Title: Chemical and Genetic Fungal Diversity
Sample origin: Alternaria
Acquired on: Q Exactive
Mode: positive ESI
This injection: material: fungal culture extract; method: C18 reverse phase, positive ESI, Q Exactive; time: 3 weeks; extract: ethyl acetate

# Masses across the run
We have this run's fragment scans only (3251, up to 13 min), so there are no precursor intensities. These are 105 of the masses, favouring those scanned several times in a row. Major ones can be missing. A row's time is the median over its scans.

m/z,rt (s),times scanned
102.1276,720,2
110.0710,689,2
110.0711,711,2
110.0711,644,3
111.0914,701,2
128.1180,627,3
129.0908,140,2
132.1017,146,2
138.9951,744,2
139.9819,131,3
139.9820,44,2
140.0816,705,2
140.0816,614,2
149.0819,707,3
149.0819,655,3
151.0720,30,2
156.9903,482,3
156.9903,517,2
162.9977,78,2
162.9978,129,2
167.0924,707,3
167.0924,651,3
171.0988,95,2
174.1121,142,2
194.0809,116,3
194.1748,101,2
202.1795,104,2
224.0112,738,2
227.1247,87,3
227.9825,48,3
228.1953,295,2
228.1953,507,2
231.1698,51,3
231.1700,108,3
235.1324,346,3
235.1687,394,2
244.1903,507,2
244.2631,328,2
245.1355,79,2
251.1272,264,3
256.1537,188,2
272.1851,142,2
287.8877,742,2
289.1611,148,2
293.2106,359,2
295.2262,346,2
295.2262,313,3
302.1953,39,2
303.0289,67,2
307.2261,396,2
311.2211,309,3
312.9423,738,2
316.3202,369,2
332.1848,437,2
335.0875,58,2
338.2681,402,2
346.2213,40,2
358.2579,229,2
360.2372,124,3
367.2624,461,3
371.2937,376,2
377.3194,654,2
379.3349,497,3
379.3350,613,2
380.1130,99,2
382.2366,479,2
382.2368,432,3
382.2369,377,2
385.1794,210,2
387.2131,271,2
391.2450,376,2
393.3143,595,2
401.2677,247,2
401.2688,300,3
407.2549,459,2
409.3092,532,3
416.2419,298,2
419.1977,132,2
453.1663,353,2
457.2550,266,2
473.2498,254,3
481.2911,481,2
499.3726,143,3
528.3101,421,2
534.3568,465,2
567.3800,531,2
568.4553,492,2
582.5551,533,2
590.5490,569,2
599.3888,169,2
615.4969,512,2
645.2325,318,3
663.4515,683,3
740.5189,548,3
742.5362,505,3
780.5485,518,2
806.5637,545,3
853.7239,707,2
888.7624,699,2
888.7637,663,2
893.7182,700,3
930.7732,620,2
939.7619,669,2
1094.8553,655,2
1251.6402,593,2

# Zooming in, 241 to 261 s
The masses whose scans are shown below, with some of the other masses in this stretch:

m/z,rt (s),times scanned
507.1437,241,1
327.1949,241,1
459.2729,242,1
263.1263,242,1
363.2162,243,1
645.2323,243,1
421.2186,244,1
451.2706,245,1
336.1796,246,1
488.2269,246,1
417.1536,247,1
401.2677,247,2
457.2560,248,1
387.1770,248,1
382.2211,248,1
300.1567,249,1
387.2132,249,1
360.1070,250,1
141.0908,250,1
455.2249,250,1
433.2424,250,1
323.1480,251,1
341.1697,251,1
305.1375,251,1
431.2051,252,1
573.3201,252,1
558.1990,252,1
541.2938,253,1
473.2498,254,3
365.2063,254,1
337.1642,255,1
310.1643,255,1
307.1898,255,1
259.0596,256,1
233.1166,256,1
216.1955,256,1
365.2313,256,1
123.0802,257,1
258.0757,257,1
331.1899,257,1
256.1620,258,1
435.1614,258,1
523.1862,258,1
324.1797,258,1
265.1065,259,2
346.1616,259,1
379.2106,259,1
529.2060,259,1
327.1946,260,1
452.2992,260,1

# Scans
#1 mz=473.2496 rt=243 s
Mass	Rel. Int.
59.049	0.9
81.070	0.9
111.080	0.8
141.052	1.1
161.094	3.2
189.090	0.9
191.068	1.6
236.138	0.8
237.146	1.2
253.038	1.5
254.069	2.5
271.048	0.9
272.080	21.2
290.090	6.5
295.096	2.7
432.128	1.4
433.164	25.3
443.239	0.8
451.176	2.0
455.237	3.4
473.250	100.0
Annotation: Ion formula probably C25H38NaO7+. This scan alone may not settle the call.

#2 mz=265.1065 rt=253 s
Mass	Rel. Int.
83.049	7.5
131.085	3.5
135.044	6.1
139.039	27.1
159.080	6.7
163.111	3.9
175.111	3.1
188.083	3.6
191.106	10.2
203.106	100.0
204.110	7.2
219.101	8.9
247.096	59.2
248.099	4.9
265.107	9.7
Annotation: Composition C14H17O5+; not identified further. Confidence 1.00.
Annotated peaks: 83.049 C5H7O+; 135.044 C8H7O2+; 139.039 C7H7O3+; 159.080 C11H11O+; 191.106 C12H15O2+; 203.106 C13H15O2+; 219.101 C13H15O3+; 247.096 C14H15O4+; 265.107 C14H17O5+ precursor

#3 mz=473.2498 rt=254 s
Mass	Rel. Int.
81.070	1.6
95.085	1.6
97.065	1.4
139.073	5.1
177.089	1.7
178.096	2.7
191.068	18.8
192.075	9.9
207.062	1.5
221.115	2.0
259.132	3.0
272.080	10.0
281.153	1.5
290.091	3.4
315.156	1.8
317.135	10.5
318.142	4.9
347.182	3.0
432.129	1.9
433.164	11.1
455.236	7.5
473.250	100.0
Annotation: Likely formula C25H38O7 ([M+Na]+, ion C25H38NaO7+). Confidence 0.92.
Annotated peaks: 81.070 C6H9+; 95.085 C7H11+; 97.065 C6H9O+; 139.073 C6H12NaO2+; 177.089 C9H14NaO2+; 191.068 C9H12NaO3+; 207.062 C9H12NaO4+; 221.115 C11H18NaO3+; 259.132 C16H19O3+; 315.156 C17H24NaO4+; 317.135 C16H22NaO5+; 318.142 C16H23NaO5+•; 347.182 C18H28NaO5+; 473.250 C25H38NaO7+ precursor

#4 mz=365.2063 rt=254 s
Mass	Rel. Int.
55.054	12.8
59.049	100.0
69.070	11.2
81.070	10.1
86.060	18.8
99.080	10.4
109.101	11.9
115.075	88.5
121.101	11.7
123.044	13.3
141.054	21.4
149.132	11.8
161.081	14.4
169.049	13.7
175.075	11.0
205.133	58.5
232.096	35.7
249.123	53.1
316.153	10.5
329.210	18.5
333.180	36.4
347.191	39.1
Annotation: Ion formula probably C19H29N2O5+. Confidence 0.88.
Annotated peaks: 55.054 C4H7+; 59.049 C3H7O+; 69.070 C5H9+; 81.070 C6H9+; 86.060 C4H8NO+; 99.080 C6H11O+; 109.101 C8H13+; 115.075 C6H11O2+; 121.101 C9H13+; 123.044 C7H7O2+; 141.054 C7H9O3+; 149.132 C11H17+; 161.081 C7H13O4+; 169.049 C8H9O4+; 175.075 C11H11O2+; 205.133 C12H17N2O+; 232.096 C13H14NO3+; 249.123 C13H17N2O3+; 316.153 C18H22NO4+; 333.180 C18H25N2O4+

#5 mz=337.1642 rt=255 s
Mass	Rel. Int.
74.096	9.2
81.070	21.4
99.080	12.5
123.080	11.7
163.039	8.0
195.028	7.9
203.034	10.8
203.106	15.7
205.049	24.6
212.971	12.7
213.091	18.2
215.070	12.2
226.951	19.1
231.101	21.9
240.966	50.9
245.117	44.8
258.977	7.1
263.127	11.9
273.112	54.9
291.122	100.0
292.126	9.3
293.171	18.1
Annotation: Likely formula C18H24O6 ([M+H]+, ion C18H25O6+). Confidence 0.98.
Annotated peaks: 81.070 C6H9+; 99.080 C6H11O+; 123.080 C8H11O+; 163.039 C9H7O3+; 195.028 C9H7O5+; 203.106 C13H15O2+; 205.049 C11H9O4+; 231.101 C14H15O3+; 245.117 C15H17O3+; 263.127 C15H19O4+; 273.112 C16H17O4+; 291.122 C16H19O5+

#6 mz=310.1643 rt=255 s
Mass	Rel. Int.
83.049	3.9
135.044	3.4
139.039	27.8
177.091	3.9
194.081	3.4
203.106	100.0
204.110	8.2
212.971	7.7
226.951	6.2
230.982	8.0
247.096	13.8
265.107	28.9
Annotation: Likely formula C16H20O5 ([M+NH4]+, ion C16H24NO5+). Confidence 0.86.
Annotated peaks: 139.039 C7H7O3+; 203.106 C13H15O2+; 247.096 C14H15O4+; 265.107 C14H17O5+

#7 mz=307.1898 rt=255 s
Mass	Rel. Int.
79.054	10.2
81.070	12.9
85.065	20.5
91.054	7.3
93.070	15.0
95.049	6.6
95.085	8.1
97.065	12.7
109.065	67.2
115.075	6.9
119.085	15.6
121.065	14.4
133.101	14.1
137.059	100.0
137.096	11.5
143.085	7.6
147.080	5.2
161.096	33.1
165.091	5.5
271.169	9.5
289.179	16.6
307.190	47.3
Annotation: Composition C18H27O4+; not identified further. This scan alone may not settle the call. Confidence 0.97.
Annotated peaks: 79.054 C6H7+; 81.070 C6H9+; 85.065 C5H9O+; 91.054 C7H7+; 93.070 C7H9+; 95.049 C6H7O+; 95.085 C7H11+; 97.065 C6H9O+; 109.065 C7H9O+; 115.075 C6H11O2+; 119.085 C9H11+; 121.065 C8H9O+; 133.101 C10H13+; 137.059 C8H9O2+; 137.096 C9H13O+; 143.085 C11H11+; 147.080 C10H11O+; 161.096 C11H13O+; 165.091 C10H13O2+; 271.169 C18H23O2+; 289.179 C18H25O3+; 307.190 C18H27O4+ precursor

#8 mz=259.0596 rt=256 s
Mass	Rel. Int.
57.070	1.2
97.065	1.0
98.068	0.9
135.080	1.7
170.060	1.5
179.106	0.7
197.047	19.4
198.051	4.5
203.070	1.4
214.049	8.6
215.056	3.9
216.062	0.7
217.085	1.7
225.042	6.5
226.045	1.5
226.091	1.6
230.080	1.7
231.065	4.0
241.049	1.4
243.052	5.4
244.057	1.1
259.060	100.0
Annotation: Ion formula probably C14H11O5+. This scan alone may not settle the call.

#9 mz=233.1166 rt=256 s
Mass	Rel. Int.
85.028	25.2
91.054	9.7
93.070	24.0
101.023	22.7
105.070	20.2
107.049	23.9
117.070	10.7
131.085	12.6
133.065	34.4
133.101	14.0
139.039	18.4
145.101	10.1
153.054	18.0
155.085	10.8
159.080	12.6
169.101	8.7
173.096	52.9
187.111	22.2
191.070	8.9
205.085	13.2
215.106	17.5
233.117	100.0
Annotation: Composition C14H17O3+; not identified further. Confidence 1.00.
Annotated peaks: 85.028 C4H5O2+; 91.054 C7H7+; 93.070 C7H9+; 101.023 C4H5O3+; 105.070 C8H9+; 107.049 C7H7O+; 117.070 C9H9+; 131.085 C10H11+; 133.065 C9H9O+; 133.101 C10H13+; 139.039 C7H7O3+; 145.101 C11H13+; 153.054 C8H9O3+; 155.085 C12H11+; 159.080 C11H11O+; 169.101 C13H13+; 173.096 C12H13O+; 187.111 C13H15O+; 191.070 C11H11O3+; 205.085 C12H13O3+; 215.106 C14H15O2+; 233.117 C14H17O3+ precursor

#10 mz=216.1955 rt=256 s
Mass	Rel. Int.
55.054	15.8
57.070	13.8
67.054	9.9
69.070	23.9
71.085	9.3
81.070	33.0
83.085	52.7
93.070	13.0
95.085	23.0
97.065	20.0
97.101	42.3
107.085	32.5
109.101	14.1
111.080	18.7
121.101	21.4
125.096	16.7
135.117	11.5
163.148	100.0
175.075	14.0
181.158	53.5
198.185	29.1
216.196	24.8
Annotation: Composition C12H26NO2+; not identified further. Confidence 1.00.
Annotated peaks: 55.054 C4H7+; 57.070 C4H9+; 67.054 C5H7+; 69.070 C5H9+; 71.085 C5H11+; 81.070 C6H9+; 83.085 C6H11+; 93.070 C7H9+; 95.085 C7H11+; 97.065 C6H9O+; 97.101 C7H13+; 107.085 C8H11+; 109.101 C8H13+; 111.080 C7H11O+; 121.101 C9H13+; 135.117 C10H15+; 163.148 C12H19+; 181.158 C12H21O+; 198.185 C12H24NO+; 216.196 C12H26NO2+ precursor

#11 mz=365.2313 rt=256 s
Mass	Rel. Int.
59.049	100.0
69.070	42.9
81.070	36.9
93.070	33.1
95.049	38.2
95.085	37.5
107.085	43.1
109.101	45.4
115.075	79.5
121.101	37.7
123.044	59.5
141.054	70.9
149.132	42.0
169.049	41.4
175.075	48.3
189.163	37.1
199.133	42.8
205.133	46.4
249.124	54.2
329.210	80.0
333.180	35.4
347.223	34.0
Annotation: Composition C21H33O5+; not identified further. Confidence 1.00.
Annotated peaks: 59.049 C3H7O+; 69.070 C5H9+; 81.070 C6H9+; 93.070 C7H9+; 95.049 C6H7O+; 95.085 C7H11+; 107.085 C8H11+; 109.101 C8H13+; 115.075 C6H11O2+; 121.101 C9H13+; 123.044 C7H7O2+; 141.054 C7H9O3+; 149.132 C11H17+; 169.049 C8H9O4+; 175.075 C11H11O2+; 189.163 C14H21+; 199.133 C11H19O3+; 329.210 C21H29O3+

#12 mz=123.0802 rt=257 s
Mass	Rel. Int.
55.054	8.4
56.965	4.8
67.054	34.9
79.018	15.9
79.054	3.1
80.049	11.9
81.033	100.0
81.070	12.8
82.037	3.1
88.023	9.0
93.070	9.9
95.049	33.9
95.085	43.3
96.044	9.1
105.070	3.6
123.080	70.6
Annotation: Composition C8H11O+; not identified further. Confidence 1.00.
Annotated peaks: 55.054 C4H7+; 67.054 C5H7+; 79.018 C5H3O+; 81.033 C5H5O+; 81.070 C6H9+; 93.070 C7H9+; 95.049 C6H7O+; 95.085 C7H11+; 123.080 C8H11O+ precursor

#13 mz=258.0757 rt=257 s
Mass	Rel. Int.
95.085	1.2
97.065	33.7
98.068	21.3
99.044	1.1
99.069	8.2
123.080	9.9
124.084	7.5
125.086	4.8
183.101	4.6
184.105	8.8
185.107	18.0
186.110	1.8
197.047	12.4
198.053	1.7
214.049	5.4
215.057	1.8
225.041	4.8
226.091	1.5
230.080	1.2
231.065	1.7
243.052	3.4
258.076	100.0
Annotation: Composition C14H12NO4+; not identified further. This scan alone may not settle the call.

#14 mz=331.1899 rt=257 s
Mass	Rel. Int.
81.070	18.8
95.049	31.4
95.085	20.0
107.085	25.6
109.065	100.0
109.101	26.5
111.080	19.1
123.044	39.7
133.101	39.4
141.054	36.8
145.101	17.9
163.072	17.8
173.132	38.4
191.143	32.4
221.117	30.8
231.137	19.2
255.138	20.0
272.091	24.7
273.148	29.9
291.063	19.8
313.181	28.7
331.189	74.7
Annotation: Composition C20H27O4+; not identified further. Confidence 1.00.
Annotated peaks: 81.070 C6H9+; 95.049 C6H7O+; 95.085 C7H11+; 107.085 C8H11+; 109.065 C7H9O+; 109.101 C8H13+; 111.080 C7H11O+; 123.044 C7H7O2+; 133.101 C10H13+; 141.054 C7H9O3+; 145.101 C11H13+; 173.132 C13H17+; 191.143 C13H19O+; 221.117 C13H17O3+; 231.137 C15H19O2+; 255.138 C17H19O2+; 273.148 C17H21O3+; 331.189 C20H27O4+ precursor

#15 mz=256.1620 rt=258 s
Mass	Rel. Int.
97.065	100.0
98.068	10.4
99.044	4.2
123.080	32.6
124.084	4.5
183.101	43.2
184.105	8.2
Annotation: Likely formula C14H22O4 ([M+H]+, ion C14H23O4+). What was isolated is the M+1 isotope of that ion. Confidence 0.72.

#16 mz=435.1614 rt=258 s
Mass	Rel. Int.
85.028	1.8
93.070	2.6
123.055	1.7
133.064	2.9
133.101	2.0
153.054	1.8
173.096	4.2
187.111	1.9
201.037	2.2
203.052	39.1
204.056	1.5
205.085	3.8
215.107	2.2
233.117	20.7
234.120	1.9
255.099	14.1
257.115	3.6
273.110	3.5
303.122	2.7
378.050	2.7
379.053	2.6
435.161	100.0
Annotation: Likely formula C20H28O9 ([M+Na]+, ion C20H28NaO9+). Confidence 0.98.
Annotated peaks: 85.028 C4H5O2+; 93.070 C7H9+; 133.064 C9H9O+; 133.101 C10H13+; 153.054 C8H9O3+; 173.096 C12H13O+; 187.111 C13H15O+; 201.037 C6H10NaO6+; 203.052 C6H12NaO6+; 205.085 C12H13O3+; 215.107 C14H15O2+; 233.117 C14H17O3+; 255.099 C14H16NaO3+; 257.115 C14H18NaO3+; 273.110 C14H18NaO4+; 303.122 C17H19O5+; 435.161 C20H28NaO9+ precursor

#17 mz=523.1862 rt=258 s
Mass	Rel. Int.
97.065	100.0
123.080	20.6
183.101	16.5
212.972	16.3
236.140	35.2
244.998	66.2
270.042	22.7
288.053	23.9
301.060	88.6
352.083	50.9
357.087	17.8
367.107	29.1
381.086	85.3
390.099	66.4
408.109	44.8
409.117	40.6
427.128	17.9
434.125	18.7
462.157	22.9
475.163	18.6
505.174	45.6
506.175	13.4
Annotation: Small ions: 123.080 C8H11O+, 97.065 C6H9O+. Candidate ion formulas, none certain: C31H27N2O6+, score 0.38.

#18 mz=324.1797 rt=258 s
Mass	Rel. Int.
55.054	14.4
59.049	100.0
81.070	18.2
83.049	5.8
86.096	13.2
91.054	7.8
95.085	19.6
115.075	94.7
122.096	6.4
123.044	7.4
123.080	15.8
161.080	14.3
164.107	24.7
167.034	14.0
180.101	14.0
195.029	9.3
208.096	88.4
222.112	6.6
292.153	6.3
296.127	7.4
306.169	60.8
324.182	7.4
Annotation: Likely formula C17H25NO5 ([M+H]+, ion C17H26NO5+). Confidence 0.85.
Annotated peaks: 55.054 C4H7+; 59.049 C3H7O+; 81.070 C6H9+; 83.049 C5H7O+; 86.096 C5H12N+; 91.054 C7H7+; 95.085 C7H11+; 115.075 C6H11O2+; 122.096 C8H12N+; 123.044 C7H7O2+; 123.080 C8H11O+; 161.080 C7H13O4+; 164.107 C10H14NO+; 167.034 C8H7O4+; 180.101 C10H14NO2+; 195.029 C9H7O5+; 208.096 C11H14NO3+; 222.112 C12H16NO3+; 292.153 C16H22NO4+; 306.169 C17H24NO4+; 324.182 C17H26NO5+ precursor

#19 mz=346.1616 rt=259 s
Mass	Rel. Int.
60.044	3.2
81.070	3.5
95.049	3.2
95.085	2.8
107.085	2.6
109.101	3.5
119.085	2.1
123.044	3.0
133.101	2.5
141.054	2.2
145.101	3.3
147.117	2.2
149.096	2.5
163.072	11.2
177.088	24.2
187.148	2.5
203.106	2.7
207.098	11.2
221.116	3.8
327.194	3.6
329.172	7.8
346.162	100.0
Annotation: Elutes with scan 18, and together they fit one molecule, C17H25NO5, as [M+H]+ there and [M+Na]+ here. The ion is then C17H25NNaO5+.
Annotated peaks: 60.044 C2H6NO+; 81.070 C6H9+; 95.049 C6H7O+; 95.085 C7H11+; 107.085 C8H11+; 109.101 C8H13+; 119.085 C9H11+; 123.044 C7H7O2+; 133.101 C10H13+; 141.054 C7H9O3+; 145.101 C11H13+; 147.117 C11H15+; 149.096 C10H13O+; 163.072 C8H12NaO2+; 177.088 C9H14NaO2+; 187.148 C14H19+; 203.106 C13H15O2+; 207.098 C10H16NaO3+; 221.116 C13H17O3+; 346.162 C17H25NNaO5+ precursor

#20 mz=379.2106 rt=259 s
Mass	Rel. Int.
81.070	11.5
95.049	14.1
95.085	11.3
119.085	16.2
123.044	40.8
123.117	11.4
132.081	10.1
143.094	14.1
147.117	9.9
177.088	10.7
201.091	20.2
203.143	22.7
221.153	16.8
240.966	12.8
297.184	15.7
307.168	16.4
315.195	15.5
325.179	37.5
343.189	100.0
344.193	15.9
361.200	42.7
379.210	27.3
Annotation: Likely formula C21H30O6 ([M+H]+, ion C21H31O6+). Confidence 0.93.
Annotated peaks: 81.070 C6H9+; 95.049 C6H7O+; 95.085 C7H11+; 119.085 C9H11+; 123.044 C7H7O2+; 123.117 C9H15+; 147.117 C11H15+; 201.091 C13H13O2+; 203.143 C14H19O+; 221.153 C14H21O2+; 297.184 C20H25O2+; 307.168 C21H23O2+; 315.195 C20H27O3+; 325.179 C21H25O3+; 343.189 C21H27O4+; 361.200 C21H29O5+; 379.210 C21H31O6+ precursor

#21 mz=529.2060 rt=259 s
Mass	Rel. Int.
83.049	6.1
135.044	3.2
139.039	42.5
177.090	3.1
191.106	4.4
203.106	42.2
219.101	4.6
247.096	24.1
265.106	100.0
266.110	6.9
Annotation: Composition C28H33O10+; not identified further. Confidence 0.99.
Annotated peaks: 83.049 C5H7O+; 139.039 C7H7O3+; 191.106 C12H15O2+; 203.106 C13H15O2+; 219.101 C13H15O3+; 247.096 C14H15O4+; 265.106 C14H17O5+

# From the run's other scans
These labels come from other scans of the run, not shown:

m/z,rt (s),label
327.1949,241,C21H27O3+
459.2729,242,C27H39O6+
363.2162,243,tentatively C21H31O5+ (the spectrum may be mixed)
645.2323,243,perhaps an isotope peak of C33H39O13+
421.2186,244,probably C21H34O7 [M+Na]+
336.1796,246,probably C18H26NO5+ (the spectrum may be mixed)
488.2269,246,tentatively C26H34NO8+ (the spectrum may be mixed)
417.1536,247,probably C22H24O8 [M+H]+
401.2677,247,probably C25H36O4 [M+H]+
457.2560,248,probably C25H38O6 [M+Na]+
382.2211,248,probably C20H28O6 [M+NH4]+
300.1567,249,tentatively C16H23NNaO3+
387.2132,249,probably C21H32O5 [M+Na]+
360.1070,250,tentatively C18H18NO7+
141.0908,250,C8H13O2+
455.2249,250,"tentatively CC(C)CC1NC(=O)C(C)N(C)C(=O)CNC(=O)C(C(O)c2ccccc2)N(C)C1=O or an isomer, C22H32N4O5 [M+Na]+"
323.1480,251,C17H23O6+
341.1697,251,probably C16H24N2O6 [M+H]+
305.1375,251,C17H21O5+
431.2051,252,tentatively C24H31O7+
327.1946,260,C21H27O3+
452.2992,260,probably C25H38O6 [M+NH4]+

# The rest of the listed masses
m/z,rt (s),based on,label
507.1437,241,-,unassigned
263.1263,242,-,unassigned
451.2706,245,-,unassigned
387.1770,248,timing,probably [M+Na]+ of the molecule that gives 382.2211 (C20H28O6)
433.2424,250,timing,probably [M+H]+ of the molecule that gives 455.2249 (C22H32N4O5)
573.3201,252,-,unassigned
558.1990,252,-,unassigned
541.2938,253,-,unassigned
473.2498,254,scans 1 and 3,probably C25H38O7 [M+Na]+
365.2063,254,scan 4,tentatively C19H29N2O5+
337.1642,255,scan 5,probably C18H24O6 [M+H]+
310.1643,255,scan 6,probably C16H20O5 [M+NH4]+
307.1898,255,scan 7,probably C18H27O4+
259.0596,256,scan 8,tentatively C14H11O5+
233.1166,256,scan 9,C14H17O3+
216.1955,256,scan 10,C12H26NO2+
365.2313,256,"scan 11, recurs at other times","C21H33O5+ (perhaps background, or a peak's tail)"
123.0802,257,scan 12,C8H11O+
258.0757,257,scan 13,probably C14H12NO4+
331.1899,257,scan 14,C20H27O4+
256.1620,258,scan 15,perhaps an isotope peak of C14H23O4+
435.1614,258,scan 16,probably C20H28O9 [M+Na]+
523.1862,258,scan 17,unassigned
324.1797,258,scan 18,probably C17H25NO5 [M+H]+
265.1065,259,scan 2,C14H17O5+
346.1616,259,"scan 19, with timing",probably [M+Na]+ of the molecule that gives 324.1797 (C17H25NO5)
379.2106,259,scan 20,probably C21H30O6 [M+H]+
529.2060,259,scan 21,C28H33O10+

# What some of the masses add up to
- At 248 s, 2 masses probably come from one molecule, C20H28O6: 382.2211 [M+NH4]+ and 387.1770 [M+Na]+.
- At 250 s, 2 masses probably come from one molecule, tentatively CC(C)CC1NC(=O)C(C)N(C)C(=O)CNC(=O)C(C(O)c2ccccc2)N(C)C1=O or an isomer (C22H32N4O5): 455.2249 [M+Na]+ and 433.2424 [M+H]+.
- At 258 s, 2 masses probably come from one molecule, C17H25NO5: 324.1797 [M+H]+ and 346.1616 [M+Na]+.